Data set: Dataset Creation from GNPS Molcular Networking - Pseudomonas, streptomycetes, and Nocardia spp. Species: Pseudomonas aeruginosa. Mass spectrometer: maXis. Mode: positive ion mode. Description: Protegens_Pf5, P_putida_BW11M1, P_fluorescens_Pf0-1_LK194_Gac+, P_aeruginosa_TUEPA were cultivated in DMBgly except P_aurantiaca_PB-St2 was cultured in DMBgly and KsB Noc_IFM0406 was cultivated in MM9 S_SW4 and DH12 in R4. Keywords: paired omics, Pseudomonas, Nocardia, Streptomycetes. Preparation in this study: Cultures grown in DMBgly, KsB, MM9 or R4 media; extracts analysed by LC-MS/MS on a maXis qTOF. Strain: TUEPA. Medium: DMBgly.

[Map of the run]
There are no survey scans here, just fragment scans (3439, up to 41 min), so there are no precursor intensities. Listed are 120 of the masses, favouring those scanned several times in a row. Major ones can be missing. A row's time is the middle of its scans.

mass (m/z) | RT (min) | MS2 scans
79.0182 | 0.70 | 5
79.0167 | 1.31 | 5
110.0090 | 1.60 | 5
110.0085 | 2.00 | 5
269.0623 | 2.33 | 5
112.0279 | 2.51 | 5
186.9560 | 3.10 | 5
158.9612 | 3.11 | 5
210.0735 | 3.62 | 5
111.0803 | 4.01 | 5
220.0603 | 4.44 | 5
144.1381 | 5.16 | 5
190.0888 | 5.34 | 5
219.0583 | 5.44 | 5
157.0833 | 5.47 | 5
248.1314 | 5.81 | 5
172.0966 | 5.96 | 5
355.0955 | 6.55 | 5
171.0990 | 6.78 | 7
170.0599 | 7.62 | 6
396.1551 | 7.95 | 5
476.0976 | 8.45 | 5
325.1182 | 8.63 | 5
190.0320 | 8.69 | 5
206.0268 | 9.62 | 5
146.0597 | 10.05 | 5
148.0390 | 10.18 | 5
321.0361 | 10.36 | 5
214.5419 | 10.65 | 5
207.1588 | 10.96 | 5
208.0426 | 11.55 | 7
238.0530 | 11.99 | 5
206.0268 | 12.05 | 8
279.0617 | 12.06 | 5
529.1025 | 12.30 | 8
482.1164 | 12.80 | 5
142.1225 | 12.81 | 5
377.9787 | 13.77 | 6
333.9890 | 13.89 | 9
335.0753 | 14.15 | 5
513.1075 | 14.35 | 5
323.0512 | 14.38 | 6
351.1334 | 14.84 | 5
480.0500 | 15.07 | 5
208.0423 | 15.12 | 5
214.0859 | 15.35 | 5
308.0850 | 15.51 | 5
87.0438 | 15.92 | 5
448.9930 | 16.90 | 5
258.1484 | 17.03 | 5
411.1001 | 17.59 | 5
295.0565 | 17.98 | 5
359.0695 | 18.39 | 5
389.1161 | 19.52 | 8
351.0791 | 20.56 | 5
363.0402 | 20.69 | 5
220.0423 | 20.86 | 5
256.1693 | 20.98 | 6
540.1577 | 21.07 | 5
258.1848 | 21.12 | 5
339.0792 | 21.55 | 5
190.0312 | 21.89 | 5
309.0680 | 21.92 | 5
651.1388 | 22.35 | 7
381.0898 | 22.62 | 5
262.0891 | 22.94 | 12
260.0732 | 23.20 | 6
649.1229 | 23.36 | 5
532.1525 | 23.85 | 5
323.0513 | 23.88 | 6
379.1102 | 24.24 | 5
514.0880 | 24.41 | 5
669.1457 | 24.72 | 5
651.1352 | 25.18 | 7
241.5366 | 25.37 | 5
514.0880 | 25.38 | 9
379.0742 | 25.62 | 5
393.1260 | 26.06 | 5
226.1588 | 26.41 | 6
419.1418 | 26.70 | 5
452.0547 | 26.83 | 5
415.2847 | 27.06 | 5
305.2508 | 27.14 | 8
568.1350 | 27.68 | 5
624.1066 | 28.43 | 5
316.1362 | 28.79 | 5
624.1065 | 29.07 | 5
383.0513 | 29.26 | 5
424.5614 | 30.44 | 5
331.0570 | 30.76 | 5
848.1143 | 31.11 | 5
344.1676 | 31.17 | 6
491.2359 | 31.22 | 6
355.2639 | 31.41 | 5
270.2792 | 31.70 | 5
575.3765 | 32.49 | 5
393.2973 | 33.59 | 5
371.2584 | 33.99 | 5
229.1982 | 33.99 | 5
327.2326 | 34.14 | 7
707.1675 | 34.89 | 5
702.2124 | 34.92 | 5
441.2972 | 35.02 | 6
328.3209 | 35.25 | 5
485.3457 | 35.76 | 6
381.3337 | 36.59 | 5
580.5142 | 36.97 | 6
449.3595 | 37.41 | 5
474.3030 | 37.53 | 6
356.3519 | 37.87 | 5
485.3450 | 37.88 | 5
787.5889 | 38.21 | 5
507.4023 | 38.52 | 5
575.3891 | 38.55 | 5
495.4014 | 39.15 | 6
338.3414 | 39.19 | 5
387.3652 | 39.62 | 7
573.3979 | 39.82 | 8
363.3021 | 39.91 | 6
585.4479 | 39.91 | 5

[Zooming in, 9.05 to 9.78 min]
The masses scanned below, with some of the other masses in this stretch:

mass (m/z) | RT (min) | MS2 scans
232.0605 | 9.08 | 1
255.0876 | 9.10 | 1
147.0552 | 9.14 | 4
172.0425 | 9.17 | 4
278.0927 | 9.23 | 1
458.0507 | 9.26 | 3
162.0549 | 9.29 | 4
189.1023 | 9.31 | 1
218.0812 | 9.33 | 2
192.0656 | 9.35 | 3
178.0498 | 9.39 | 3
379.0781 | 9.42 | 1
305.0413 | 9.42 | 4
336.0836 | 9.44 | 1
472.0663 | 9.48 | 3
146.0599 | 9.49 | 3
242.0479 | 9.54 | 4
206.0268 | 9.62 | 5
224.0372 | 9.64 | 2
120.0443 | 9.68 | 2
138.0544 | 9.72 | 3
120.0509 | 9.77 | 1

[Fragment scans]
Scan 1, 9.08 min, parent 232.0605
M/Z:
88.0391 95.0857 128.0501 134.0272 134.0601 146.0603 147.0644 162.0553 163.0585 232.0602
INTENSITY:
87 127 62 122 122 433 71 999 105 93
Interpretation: Tentative composition C12H10NO4+. Confidence 0.82.
Assigned peaks:
  232.0602 = C12H10NO4+ precursor
  162.0553 = C9H8NO2+ (C3H2O2 lost)
  146.0603 = C9H8NO+ (C3H2O3 lost)
  134.0601 = C8H8NO+ (C4H2O3 lost)
  128.0501 = C9H6N+ (C3H4O4 lost)

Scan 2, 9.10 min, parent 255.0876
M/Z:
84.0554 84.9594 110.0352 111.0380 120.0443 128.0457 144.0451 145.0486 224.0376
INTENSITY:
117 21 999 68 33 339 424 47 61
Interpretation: Ion C13H11N4O2+, likely [M+H]+ of C13H10N4O2; structure open. Confidence 0.96. Class: Indoles and derivatives.
Assigned peaks:
  144.0451 = C9H6NO+ (C4H5N3O lost)
  128.0457 = C4H6N3O2+ (C9H5N lost)
  110.0352 = C4H4N3O+ (C9H7NO lost)
  84.0554 = C3H6N3+ (C10H5NO2 lost)
Candidates for C13H10N4O2 [M+H]+, with the chance of each:
  Nc1ncc(C(=O)C(=O)c2c[nH]c3ccccc23)[nH]1 (in silico): 10%
  something else: 90%

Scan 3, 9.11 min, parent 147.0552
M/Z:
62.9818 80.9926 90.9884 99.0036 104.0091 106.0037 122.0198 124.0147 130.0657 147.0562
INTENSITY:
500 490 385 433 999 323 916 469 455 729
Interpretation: Ion C8H7N2O+, likely [M+H]+ of C8H6N2O; structure open. Some main peaks are unassigned, so the spectrum may be mixed.

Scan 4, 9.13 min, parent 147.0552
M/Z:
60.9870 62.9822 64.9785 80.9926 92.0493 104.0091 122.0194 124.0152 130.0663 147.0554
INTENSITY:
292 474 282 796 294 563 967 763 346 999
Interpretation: Ion C8H7N2O+, likely [M+H]+ of C8H6N2O; structure open. Some main peaks are unassigned, so the spectrum may be mixed.

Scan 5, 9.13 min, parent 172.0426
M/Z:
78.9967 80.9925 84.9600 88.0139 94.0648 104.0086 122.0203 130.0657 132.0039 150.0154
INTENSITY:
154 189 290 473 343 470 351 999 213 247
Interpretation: Tentative composition C7H10NO2S+. This spectrum alone may not be enough to confirm it. Some main peaks are unassigned, so the spectrum may be mixed.

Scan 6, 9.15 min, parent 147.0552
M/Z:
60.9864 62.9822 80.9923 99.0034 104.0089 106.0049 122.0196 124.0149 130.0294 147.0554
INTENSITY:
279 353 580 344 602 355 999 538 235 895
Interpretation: Ion C8H7N2O+, likely [M+H]+ of C8H6N2O; structure open. Some main peaks are unassigned, so the spectrum may be mixed.

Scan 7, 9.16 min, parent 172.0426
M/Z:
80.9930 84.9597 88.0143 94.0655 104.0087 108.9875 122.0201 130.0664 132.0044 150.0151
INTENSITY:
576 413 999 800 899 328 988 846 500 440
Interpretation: Tentative composition C7H10NO2S+. This spectrum alone may not be enough to confirm it. Some main peaks are unassigned, so the spectrum may be mixed.

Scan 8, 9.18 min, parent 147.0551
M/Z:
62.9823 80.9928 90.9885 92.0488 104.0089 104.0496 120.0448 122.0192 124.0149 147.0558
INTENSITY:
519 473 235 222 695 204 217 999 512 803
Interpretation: Ion C8H7N2O+, likely [M+H]+ of C8H6N2O; structure open. Some main peaks are unassigned, so the spectrum may be mixed.

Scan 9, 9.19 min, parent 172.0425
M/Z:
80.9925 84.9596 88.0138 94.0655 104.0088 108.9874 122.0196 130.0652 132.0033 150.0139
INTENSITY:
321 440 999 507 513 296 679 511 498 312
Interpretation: Tentative composition C7H10NO2S+. This spectrum alone may not be enough to confirm it. Some main peaks are unassigned, so the spectrum may be mixed.

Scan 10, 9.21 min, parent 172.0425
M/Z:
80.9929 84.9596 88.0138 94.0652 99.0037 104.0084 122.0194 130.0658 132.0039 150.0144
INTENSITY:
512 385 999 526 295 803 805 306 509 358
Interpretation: Tentative composition C7H10NO2S+. This spectrum alone may not be enough to confirm it. Some main peaks are unassigned, so the spectrum may be mixed.

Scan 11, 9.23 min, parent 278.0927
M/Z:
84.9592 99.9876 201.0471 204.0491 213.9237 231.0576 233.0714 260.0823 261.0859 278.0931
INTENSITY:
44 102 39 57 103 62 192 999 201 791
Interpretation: Mass differences fit H2O to 260.0823, CH3NO to 233.0714. Candidate ion formulas, none certain: C16H12N3O2+, score 0.13. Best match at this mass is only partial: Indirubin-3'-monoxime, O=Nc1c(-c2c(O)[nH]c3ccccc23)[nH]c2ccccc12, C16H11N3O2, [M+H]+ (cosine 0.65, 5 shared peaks).

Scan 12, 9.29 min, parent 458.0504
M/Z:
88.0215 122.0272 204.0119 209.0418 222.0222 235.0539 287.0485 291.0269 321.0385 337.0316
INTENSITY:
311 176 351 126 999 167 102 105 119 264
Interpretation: Ion C17H20N3O6S3+, likely [M+H]+ of C17H19N3O6S3; structure open. Confidence 0.97. Class: Carboxylic acids and derivatives.
Assigned peaks:
  337.0316 = C14H13N2O4S2+ (C3H7NO2S lost)
  287.0485 = C14H11N2O3S+ (C3H9NO3S2 lost)
  235.0539 = C11H11N2O2S+
  222.0222 = C10H8NO3S+
  204.0119 = C10H6NO2S+
  122.0272 = C3H8NO2S+
  88.0215 = C3H6NS+

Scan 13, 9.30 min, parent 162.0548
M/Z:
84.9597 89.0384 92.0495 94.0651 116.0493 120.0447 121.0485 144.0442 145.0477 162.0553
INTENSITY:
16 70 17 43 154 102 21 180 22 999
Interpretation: Ion C9H8NO2+, likely [M+H]+ of C9H7NO2; structure open. Confidence 0.97. Class: Quinolines and derivatives.
Assigned peaks:
  162.0553 = C9H8NO2+ precursor
  144.0442 = C9H6NO+ (H2O lost)
  120.0447 = C7H6NO+ (C2H2O lost)
  116.0493 = C8H6N+ (CH2O2 lost)
  92.0495 = C6H6N+ (C3H2O2 lost)
  89.0384 = C7H5+ (C2H3NO2 lost)

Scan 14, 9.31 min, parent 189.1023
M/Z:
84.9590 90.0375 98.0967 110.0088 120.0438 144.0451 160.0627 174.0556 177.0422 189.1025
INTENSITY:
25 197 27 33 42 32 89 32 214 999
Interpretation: Mass differences fit C2H7N to 144.0451. Formula: undetermined. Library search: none.

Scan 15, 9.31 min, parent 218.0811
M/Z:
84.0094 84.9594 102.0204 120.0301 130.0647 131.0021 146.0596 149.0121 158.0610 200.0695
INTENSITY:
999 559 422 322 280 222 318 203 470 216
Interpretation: Tentative composition C12H12NO3+.

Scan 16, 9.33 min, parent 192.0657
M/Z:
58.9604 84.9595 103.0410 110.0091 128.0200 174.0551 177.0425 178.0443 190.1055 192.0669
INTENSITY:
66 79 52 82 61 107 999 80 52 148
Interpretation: Ion C10H10NO3+, likely [M+H]+ of C10H9NO3; structure open. Confidence 0.83.
Assigned peaks:
  192.0669 = C10H10NO3+ precursor
  177.0425 = C9H7NO3+•
  174.0551 = C10H8NO2+ (H2O lost)

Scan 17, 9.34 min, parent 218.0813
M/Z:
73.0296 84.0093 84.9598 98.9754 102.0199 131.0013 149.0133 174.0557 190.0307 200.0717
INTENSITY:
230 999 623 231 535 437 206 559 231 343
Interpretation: Tentative composition C12H12NO3+. This scan alone may not settle the call.

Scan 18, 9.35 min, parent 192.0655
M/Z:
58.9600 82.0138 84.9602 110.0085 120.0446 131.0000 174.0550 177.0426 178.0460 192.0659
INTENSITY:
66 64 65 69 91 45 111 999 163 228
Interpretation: Ion C10H10NO3+, likely [M+H]+ of C10H9NO3; structure open. Confidence 0.96.
Assigned peaks:
  192.0659 = C10H10NO3+ precursor
  177.0426 = C9H7NO3+•
  174.0550 = C10H8NO2+ (H2O lost)
  120.0446 = C7H6NO+ (C3H4O2 lost)

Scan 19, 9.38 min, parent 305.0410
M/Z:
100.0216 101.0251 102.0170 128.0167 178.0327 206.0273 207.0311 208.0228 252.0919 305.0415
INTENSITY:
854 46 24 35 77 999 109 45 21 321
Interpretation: Ion C14H13N2O2S2+, likely [M+H]+ of C14H12N2O2S2; structure open. Confidence 0.77.
Assigned peaks:
  305.0415 = C14H13N2O2S2+ precursor
  206.0273 = C10H8NO2S+ (C4H5NS lost)
  178.0327 = C9H8NOS+ (C5H5NOS lost)
  100.0216 = C4H6NS+

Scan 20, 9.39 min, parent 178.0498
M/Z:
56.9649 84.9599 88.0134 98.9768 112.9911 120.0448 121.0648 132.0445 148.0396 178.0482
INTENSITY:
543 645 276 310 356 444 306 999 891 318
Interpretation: Ion C9H8NO3+, likely [M+H]+ of C9H7NO3; structure open. Some main peaks are unassigned, so the spectrum may be mixed.

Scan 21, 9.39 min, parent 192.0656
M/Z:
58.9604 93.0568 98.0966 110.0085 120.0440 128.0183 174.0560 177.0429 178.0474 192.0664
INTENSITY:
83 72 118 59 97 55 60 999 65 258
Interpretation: Ion C10H10NO3+, likely [M+H]+ of C10H9NO3; structure open. Confidence 0.96.
Assigned peaks:
  192.0664 = C10H10NO3+ precursor
  177.0429 = C9H7NO3+•
  174.0560 = C10H8NO2+ (H2O lost)
  120.0440 = C7H6NO+ (C3H4O2 lost)

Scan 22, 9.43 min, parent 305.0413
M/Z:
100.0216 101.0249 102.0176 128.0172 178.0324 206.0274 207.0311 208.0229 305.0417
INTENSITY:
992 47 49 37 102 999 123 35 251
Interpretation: Ion C14H13N2O2S2+, likely [M+H]+ of C14H12N2O2S2; structure open. Confidence 0.78.
Assigned peaks:
  305.0417 = C14H13N2O2S2+ precursor
  206.0274 = C10H8NO2S+ (C4H5NS lost)
  178.0324 = C9H8NOS+ (C5H5NOS lost)
  100.0216 = C4H6NS+

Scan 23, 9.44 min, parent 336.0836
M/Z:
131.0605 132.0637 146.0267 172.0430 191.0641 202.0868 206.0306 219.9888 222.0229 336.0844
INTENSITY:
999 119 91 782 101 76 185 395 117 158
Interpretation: Tentative composition C15H18N3O2S2+. Confidence 0.53.
Assigned peaks:
  336.0844 = C15H18N3O2S2+ precursor
  219.9888 = C10H6NOS2+ (C5H12N2O lost)
  206.0306 = C7H12NO2S2+ (C8H6N2 lost)
  202.0868 = C12H12NO2+ (C3H6N2S2 lost)
  191.0641 = C10H11N2S+ (C5H7NO2S lost)
  172.0430 = C7H10NO2S+ (C8H8N2S lost)
  146.0267 = C5H8NO2S+ (C10H10N2S lost)
  131.0605 = C8H7N2+

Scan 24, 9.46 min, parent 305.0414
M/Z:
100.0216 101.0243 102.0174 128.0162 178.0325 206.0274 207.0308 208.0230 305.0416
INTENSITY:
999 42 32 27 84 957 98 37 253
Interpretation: Ion C14H13N2O2S2+, likely [M+H]+ of C14H12N2O2S2; structure open. Confidence 0.78.
Assigned peaks:
  305.0416 = C14H13N2O2S2+ precursor
  206.0274 = C10H8NO2S+ (C4H5NS lost)
  178.0325 = C9H8NOS+ (C5H5NOS lost)
  100.0216 = C4H6NS+

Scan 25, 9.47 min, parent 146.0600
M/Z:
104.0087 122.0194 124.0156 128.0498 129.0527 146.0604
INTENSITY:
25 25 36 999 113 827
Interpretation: Composition C9H8NO+; not identified further. This scan alone may not settle the call. Confidence 0.98.
Assigned peaks:
  146.0604 = C9H8NO+ precursor
  128.0498 = C9H6N+ (H2O lost)

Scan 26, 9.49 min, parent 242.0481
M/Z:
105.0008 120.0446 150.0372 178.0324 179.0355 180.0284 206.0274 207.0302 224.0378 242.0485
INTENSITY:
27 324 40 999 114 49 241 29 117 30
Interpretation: Ion C10H12NO4S+, likely [M+H]+ of C10H11NO4S; structure open. Confidence 0.98.
Assigned peaks:
  242.0485 = C10H12NO4S+ precursor
  224.0378 = C10H10NO3S+ (H2O lost)
  206.0274 = C10H8NO2S+ (2 H2O lost)
  180.0284 = C8H6NO4+ (C2H6S lost)
  178.0324 = C9H8NOS+ (CH2O2 + H2O lost)
  150.0372 = C8H8NS+ (C2H4O4 lost)
  120.0446 = C7H6NO+ (C3H6O3S lost)
Candidates for C10H11NO4S [M+H]+, with the chance of each:
  O=C(O)c1ccccc1NC(CS)C(=O)O (in silico): 8%
  Oc1ccccc1C1=NC(O)(C(O)O)CS1 (in silico): 4%
  something else: 88%

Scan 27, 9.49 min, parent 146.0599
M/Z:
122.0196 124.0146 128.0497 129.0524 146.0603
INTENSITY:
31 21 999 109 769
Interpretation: Composition C9H8NO+; not identified further. This scan alone may not settle the call. Confidence 0.98.
Assigned peaks:
  146.0603 = C9H8NO+ precursor
  128.0497 = C9H6N+ (H2O lost)

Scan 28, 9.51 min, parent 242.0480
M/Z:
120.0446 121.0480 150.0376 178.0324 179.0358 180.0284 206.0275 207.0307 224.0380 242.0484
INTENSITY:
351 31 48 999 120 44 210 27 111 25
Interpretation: Ion C10H12NO4S+, likely [M+H]+ of C10H11NO4S; structure open. Confidence 0.97.
Assigned peaks:
  242.0484 = C10H12NO4S+ precursor
  224.0380 = C10H10NO3S+ (H2O lost)
  206.0275 = C10H8NO2S+ (2 H2O lost)
  180.0284 = C8H6NO4+ (C2H6S lost)
  178.0324 = C9H8NOS+ (CH2O2 + H2O lost)
  150.0376 = C8H8NS+ (C2H4O4 lost)
  120.0446 = C7H6NO+ (C3H6O3S lost)
Candidates for C10H11NO4S [M+H]+, with the chance of each:
  O=C(O)c1ccccc1NC(CS)C(=O)O (in silico): 8%
  Oc1ccccc1C1=NC(O)(C(O)O)CS1 (in silico): 4%
  something else: 88%

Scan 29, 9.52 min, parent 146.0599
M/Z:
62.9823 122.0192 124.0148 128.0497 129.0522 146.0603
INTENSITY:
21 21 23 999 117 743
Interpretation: Composition C9H8NO+; not identified further. This scan alone may not settle the call. Confidence 0.98.
Assigned peaks:
  146.0603 = C9H8NO+ precursor
  128.0497 = C9H6N+ (H2O lost)

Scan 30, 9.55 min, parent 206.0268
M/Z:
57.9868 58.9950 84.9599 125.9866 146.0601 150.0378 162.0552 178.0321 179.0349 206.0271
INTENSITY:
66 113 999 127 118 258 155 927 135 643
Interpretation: Comes out with scan 26, and the two masses fit one molecule, C10H11NO4S, as [M+H]+ there and [M+H-2H2O]+ here. So this ion is probably C10H8NO2S+.
Assigned peaks:
  206.0271 = C10H8NO2S+ precursor
  178.0321 = C9H8NOS+ (CO lost)
  162.0552 = C9H8NO2+ (CS lost)
  150.0378 = C8H8NS+ (C2O2 lost)
  146.0601 = C9H8NO+ (COS lost)
  58.9950 = C2H3S+ (C8H5NO2 lost)
Candidates for C10H7NO2S [M+H]+, with the chance of each:
  O=Cc1csc(-c2ccccc2O)n1: 11%
  2-(2-hydroxyphenyl)-1,3-thiazole-5-carbaldehyde, O=Cc1cnc(-c2ccccc2O)s1: 9%
  something else: 80%

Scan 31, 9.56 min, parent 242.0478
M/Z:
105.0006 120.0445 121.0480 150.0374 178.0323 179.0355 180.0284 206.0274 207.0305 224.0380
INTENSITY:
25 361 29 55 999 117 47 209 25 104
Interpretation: Ion C10H12NO4S+, likely [M+H]+ of C10H11NO4S; structure open. Confidence 0.97.
Assigned peaks:
  224.0380 = C10H10NO3S+ (H2O lost)
  206.0274 = C10H8NO2S+ (2 H2O lost)
  180.0284 = C8H6NO4+ (C2H6S lost)
  178.0323 = C9H8NOS+ (CH2O2 + H2O lost)
  150.0374 = C8H8NS+ (C2H4O4 lost)
  120.0445 = C7H6NO+ (C3H6O3S lost)
Candidates for C10H11NO4S [M+H]+, with the chance of each:
  O=C(O)c1ccccc1NC(CS)C(=O)O (in silico): 8%
  Oc1ccccc1C1=NC(O)(C(O)O)CS1 (in silico): 4%
  something else: 88%

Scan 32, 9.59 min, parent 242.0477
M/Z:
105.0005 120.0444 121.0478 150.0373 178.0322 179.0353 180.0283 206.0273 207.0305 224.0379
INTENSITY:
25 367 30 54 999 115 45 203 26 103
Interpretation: Ion C10H12NO4S+, likely [M+H]+ of C10H11NO4S; structure open. Confidence 0.97.
Assigned peaks:
  224.0379 = C10H10NO3S+ (H2O lost)
  206.0273 = C10H8NO2S+ (2 H2O lost)
  178.0322 = C9H8NOS+ (CH2O2 + H2O lost)
  150.0373 = C8H8NS+ (C2H4O4 lost)
  120.0444 = C7H6NO+ (C3H6O3S lost)
Candidates for C10H11NO4S [M+H]+, with the chance of each:
  O=C(O)c1ccccc1NC(CS)C(=O)O (in silico): 8%
  Oc1ccccc1C1=NC(O)(C(O)O)CS1 (in silico): 4%
  something else: 88%

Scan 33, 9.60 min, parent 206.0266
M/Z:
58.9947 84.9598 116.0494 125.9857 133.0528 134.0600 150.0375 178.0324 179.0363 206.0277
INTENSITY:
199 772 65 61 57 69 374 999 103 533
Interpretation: Appears at about the same time as scan 26, and together they fit one molecule, C10H11NO4S, as [M+H]+ there and [M+H-2H2O]+ here. That would make the ion C10H8NO2S+.
Assigned peaks:
  206.0277 = C10H8NO2S+ precursor
  178.0324 = C9H8NOS+ (CO lost)
  150.0375 = C8H8NS+ (C2O2 lost)
  134.0600 = C8H8NO+ (C2OS lost)
  116.0494 = C8H6N+ (C2H2O2S lost)
  58.9947 = C2H3S+ (C8H5NO2 lost)
Candidates for C10H7NO2S [M+H]+, with the chance of each:
  O=Cc1csc(-c2ccccc2O)n1: 11%
  2-(2-hydroxyphenyl)-1,3-thiazole-5-carbaldehyde, O=Cc1cnc(-c2ccccc2O)s1: 9%
  something else: 80%

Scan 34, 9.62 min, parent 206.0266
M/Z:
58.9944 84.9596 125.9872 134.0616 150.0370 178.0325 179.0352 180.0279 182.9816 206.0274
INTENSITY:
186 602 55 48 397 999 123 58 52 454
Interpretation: Comes out with scan 26, and together they fit one molecule, C10H11NO4S, as [M+H]+ there and [M+H-2H2O]+ here. The ion is then C10H8NO2S+.
Assigned peaks:
  206.0274 = C10H8NO2S+ precursor
  178.0325 = C9H8NOS+ (CO lost)
  150.0370 = C8H8NS+ (C2O2 lost)
  58.9944 = C2H3S+ (C8H5NO2 lost)
Candidates for C10H7NO2S [M+H]+, with the chance of each:
  O=Cc1csc(-c2ccccc2O)n1: 11%
  2-(2-hydroxyphenyl)-1,3-thiazole-5-carbaldehyde, O=Cc1cnc(-c2ccccc2O)s1: 9%
  something else: 80%

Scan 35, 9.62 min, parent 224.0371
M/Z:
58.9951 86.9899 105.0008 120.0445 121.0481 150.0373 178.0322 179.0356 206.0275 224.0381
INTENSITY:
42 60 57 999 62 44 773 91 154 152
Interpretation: [M+H]+, C10H9NO3S, S1CC(C(=O)O)N=C1c1ccccc1O, Dihydroaeruginoic acid [level 2]. Belongs to Carboxylic acids and derivatives.
Assigned peaks:
  224.0381 = C10H10NO3S+ precursor
  178.0322 = C9H8NOS+ (CH2O2 lost)
  120.0445 = C7H6NO+ (C3H4O2S lost)
  105.0008 = C3H5O2S+ (C7H5NO lost)
  86.9899 = C3H3OS+ (C7H7NO2 lost)
  58.9951 = C2H3S+ (C8H7NO3 lost)

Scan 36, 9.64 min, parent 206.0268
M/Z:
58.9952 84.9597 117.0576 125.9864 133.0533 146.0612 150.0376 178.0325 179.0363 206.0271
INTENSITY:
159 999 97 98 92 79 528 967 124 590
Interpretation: Elutes with scan 26, and the two masses fit one molecule, C10H11NO4S, as [M+H]+ there and [M+H-2H2O]+ here. The ion is then C10H8NO2S+.
Assigned peaks:
  206.0271 = C10H8NO2S+ precursor
  178.0325 = C9H8NOS+ (CO lost)
  150.0376 = C8H8NS+ (C2O2 lost)
  58.9952 = C2H3S+ (C8H5NO2 lost)
Candidates for C10H7NO2S [M+H]+, with the chance of each:
  O=Cc1csc(-c2ccccc2O)n1: 11%
  2-(2-hydroxyphenyl)-1,3-thiazole-5-carbaldehyde, O=Cc1cnc(-c2ccccc2O)s1: 9%
  something else: 80%

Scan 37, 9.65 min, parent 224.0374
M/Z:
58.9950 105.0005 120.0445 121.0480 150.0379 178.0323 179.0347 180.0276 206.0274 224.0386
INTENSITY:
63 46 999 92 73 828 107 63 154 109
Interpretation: C10H9NO3S, [M+H]+: Dihydroaeruginoic acid or an isomer (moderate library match). O=C(O)C1CSC(c2ccccc2O)=N1. Class: Organic acids and derivatives > Carboxylic acids and derivatives.
Assigned peaks:
  224.0386 = C10H10NO3S+ precursor
  178.0323 = C9H8NOS+ (CH2O2 lost)
  150.0379 = C8H8NS+ (C2H2O3 lost)
  120.0445 = C7H6NO+ (C3H4O2S lost)
  105.0005 = C3H5O2S+ (C7H5NO lost)
  58.9950 = C2H3S+ (C8H7NO3 lost)

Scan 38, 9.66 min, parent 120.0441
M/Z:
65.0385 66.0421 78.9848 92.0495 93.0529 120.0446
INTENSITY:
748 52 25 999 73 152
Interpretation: Composition C7H6NO+; not identified further. May be an in-source fragment. Confidence 1.00.
Assigned peaks:
  120.0446 = C7H6NO+ precursor
  92.0495 = C6H6N+ (CO lost)
  65.0385 = C5H5+ (C2HNO lost)

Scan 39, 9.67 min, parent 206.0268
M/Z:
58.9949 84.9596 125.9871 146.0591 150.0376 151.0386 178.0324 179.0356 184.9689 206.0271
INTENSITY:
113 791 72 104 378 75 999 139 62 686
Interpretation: Elutes with scan 26, and together they fit one molecule, C10H11NO4S, as [M+H]+ there and [M+H-2H2O]+ here. The ion is then C10H8NO2S+.
Assigned peaks:
  206.0271 = C10H8NO2S+ precursor
  178.0324 = C9H8NOS+ (CO lost)
  150.0376 = C8H8NS+ (C2O2 lost)
  58.9949 = C2H3S+ (C8H5NO2 lost)
Candidates for C10H7NO2S [M+H]+, with the chance of each:
  O=Cc1csc(-c2ccccc2O)n1: 11%
  2-(2-hydroxyphenyl)-1,3-thiazole-5-carbaldehyde, O=Cc1cnc(-c2ccccc2O)s1: 9%
  something else: 80%

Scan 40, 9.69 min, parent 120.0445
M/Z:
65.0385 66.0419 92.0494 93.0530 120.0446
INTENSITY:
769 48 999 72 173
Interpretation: Composition C7H6NO+; not identified further. May be an in-source fragment. Confidence 1.00.
Assigned peaks:
  120.0446 = C7H6NO+ precursor
  92.0494 = C6H6N+ (CO lost)
  65.0385 = C5H5+ (C2HNO lost)

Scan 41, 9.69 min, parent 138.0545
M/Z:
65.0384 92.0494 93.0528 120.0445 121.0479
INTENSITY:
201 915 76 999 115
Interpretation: Composition C7H8NO2+; not identified further. Confidence 1.00. Class: Benzene and substituted derivatives.
Assigned peaks:
  120.0445 = C7H6NO+ (H2O lost)
  92.0494 = C6H6N+ (CH2O2 lost)
  65.0384 = C5H5+ (C2H3NO2 lost)

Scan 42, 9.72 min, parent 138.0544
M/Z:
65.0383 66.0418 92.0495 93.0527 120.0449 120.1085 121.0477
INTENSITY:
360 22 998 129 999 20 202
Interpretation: Composition C7H8NO2+; not identified further. Confidence 1.00. Class: Benzene and substituted derivatives.
Assigned peaks:
  120.0449 = C7H6NO+ (H2O lost)
  92.0495 = C6H6N+ (CH2O2 lost)
  65.0383 = C5H5+ (C2H3NO2 lost)

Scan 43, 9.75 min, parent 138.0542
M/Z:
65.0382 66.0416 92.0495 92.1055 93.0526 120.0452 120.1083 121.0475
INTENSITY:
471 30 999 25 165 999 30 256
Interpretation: Composition C7H8NO2+; not identified further. Confidence 1.00. Class: Benzene and substituted derivatives.
Assigned peaks:
  120.0452 = C7H6NO+ (H2O lost)
  92.0495 = C6H6N+ (CH2O2 lost)
  65.0382 = C5H5+ (C2H3NO2 lost)

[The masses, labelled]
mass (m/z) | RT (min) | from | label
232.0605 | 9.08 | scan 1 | tentatively C12H10NO4+
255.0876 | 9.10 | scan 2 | probably C13H10N4O2 [M+H]+
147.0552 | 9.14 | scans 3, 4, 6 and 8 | probably C8H6N2O [M+H]+ (the spectrum may be mixed)
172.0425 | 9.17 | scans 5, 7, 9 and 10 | tentatively C7H10NO2S+ (the spectrum may be mixed)
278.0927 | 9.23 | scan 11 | not assigned
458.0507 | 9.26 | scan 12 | probably C17H19N3O6S3 [M+H]+
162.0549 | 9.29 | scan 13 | probably C9H7NO2 [M+H]+
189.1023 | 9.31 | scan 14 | not assigned
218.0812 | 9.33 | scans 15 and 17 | tentatively C12H12NO3+
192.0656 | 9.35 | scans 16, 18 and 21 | probably C10H9NO3 [M+H]+
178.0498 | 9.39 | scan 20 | probably C9H7NO3 [M+H]+ (the spectrum may be mixed)
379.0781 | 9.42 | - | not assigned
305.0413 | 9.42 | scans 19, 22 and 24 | probably C14H12N2O2S2 [M+H]+
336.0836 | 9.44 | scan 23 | tentatively C15H18N3O2S2+
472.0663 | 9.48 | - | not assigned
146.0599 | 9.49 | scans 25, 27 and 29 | probably C9H8NO+
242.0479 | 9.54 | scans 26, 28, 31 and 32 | probably C10H11NO4S [M+H]+
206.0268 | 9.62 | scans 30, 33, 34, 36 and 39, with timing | probably [M+H-2H2O]+ of the molecule that gives 242.0479 (C10H11NO4S)
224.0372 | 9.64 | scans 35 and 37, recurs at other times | putatively Dihydroaeruginoic acid, C10H9NO3S [M+H]+ (perhaps background, or a peak's tail)
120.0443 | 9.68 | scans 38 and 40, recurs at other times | C7H6NO+ (perhaps background, or a peak's tail)
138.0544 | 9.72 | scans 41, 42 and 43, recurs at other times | C7H8NO2+ (perhaps background, or a peak's tail)
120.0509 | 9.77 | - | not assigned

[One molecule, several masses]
- At 9.54 min, 2 masses probably come from one molecule, C10H11NO4S: 242.0479 [M+H]+ and 206.0268 [M+H-2H2O]+.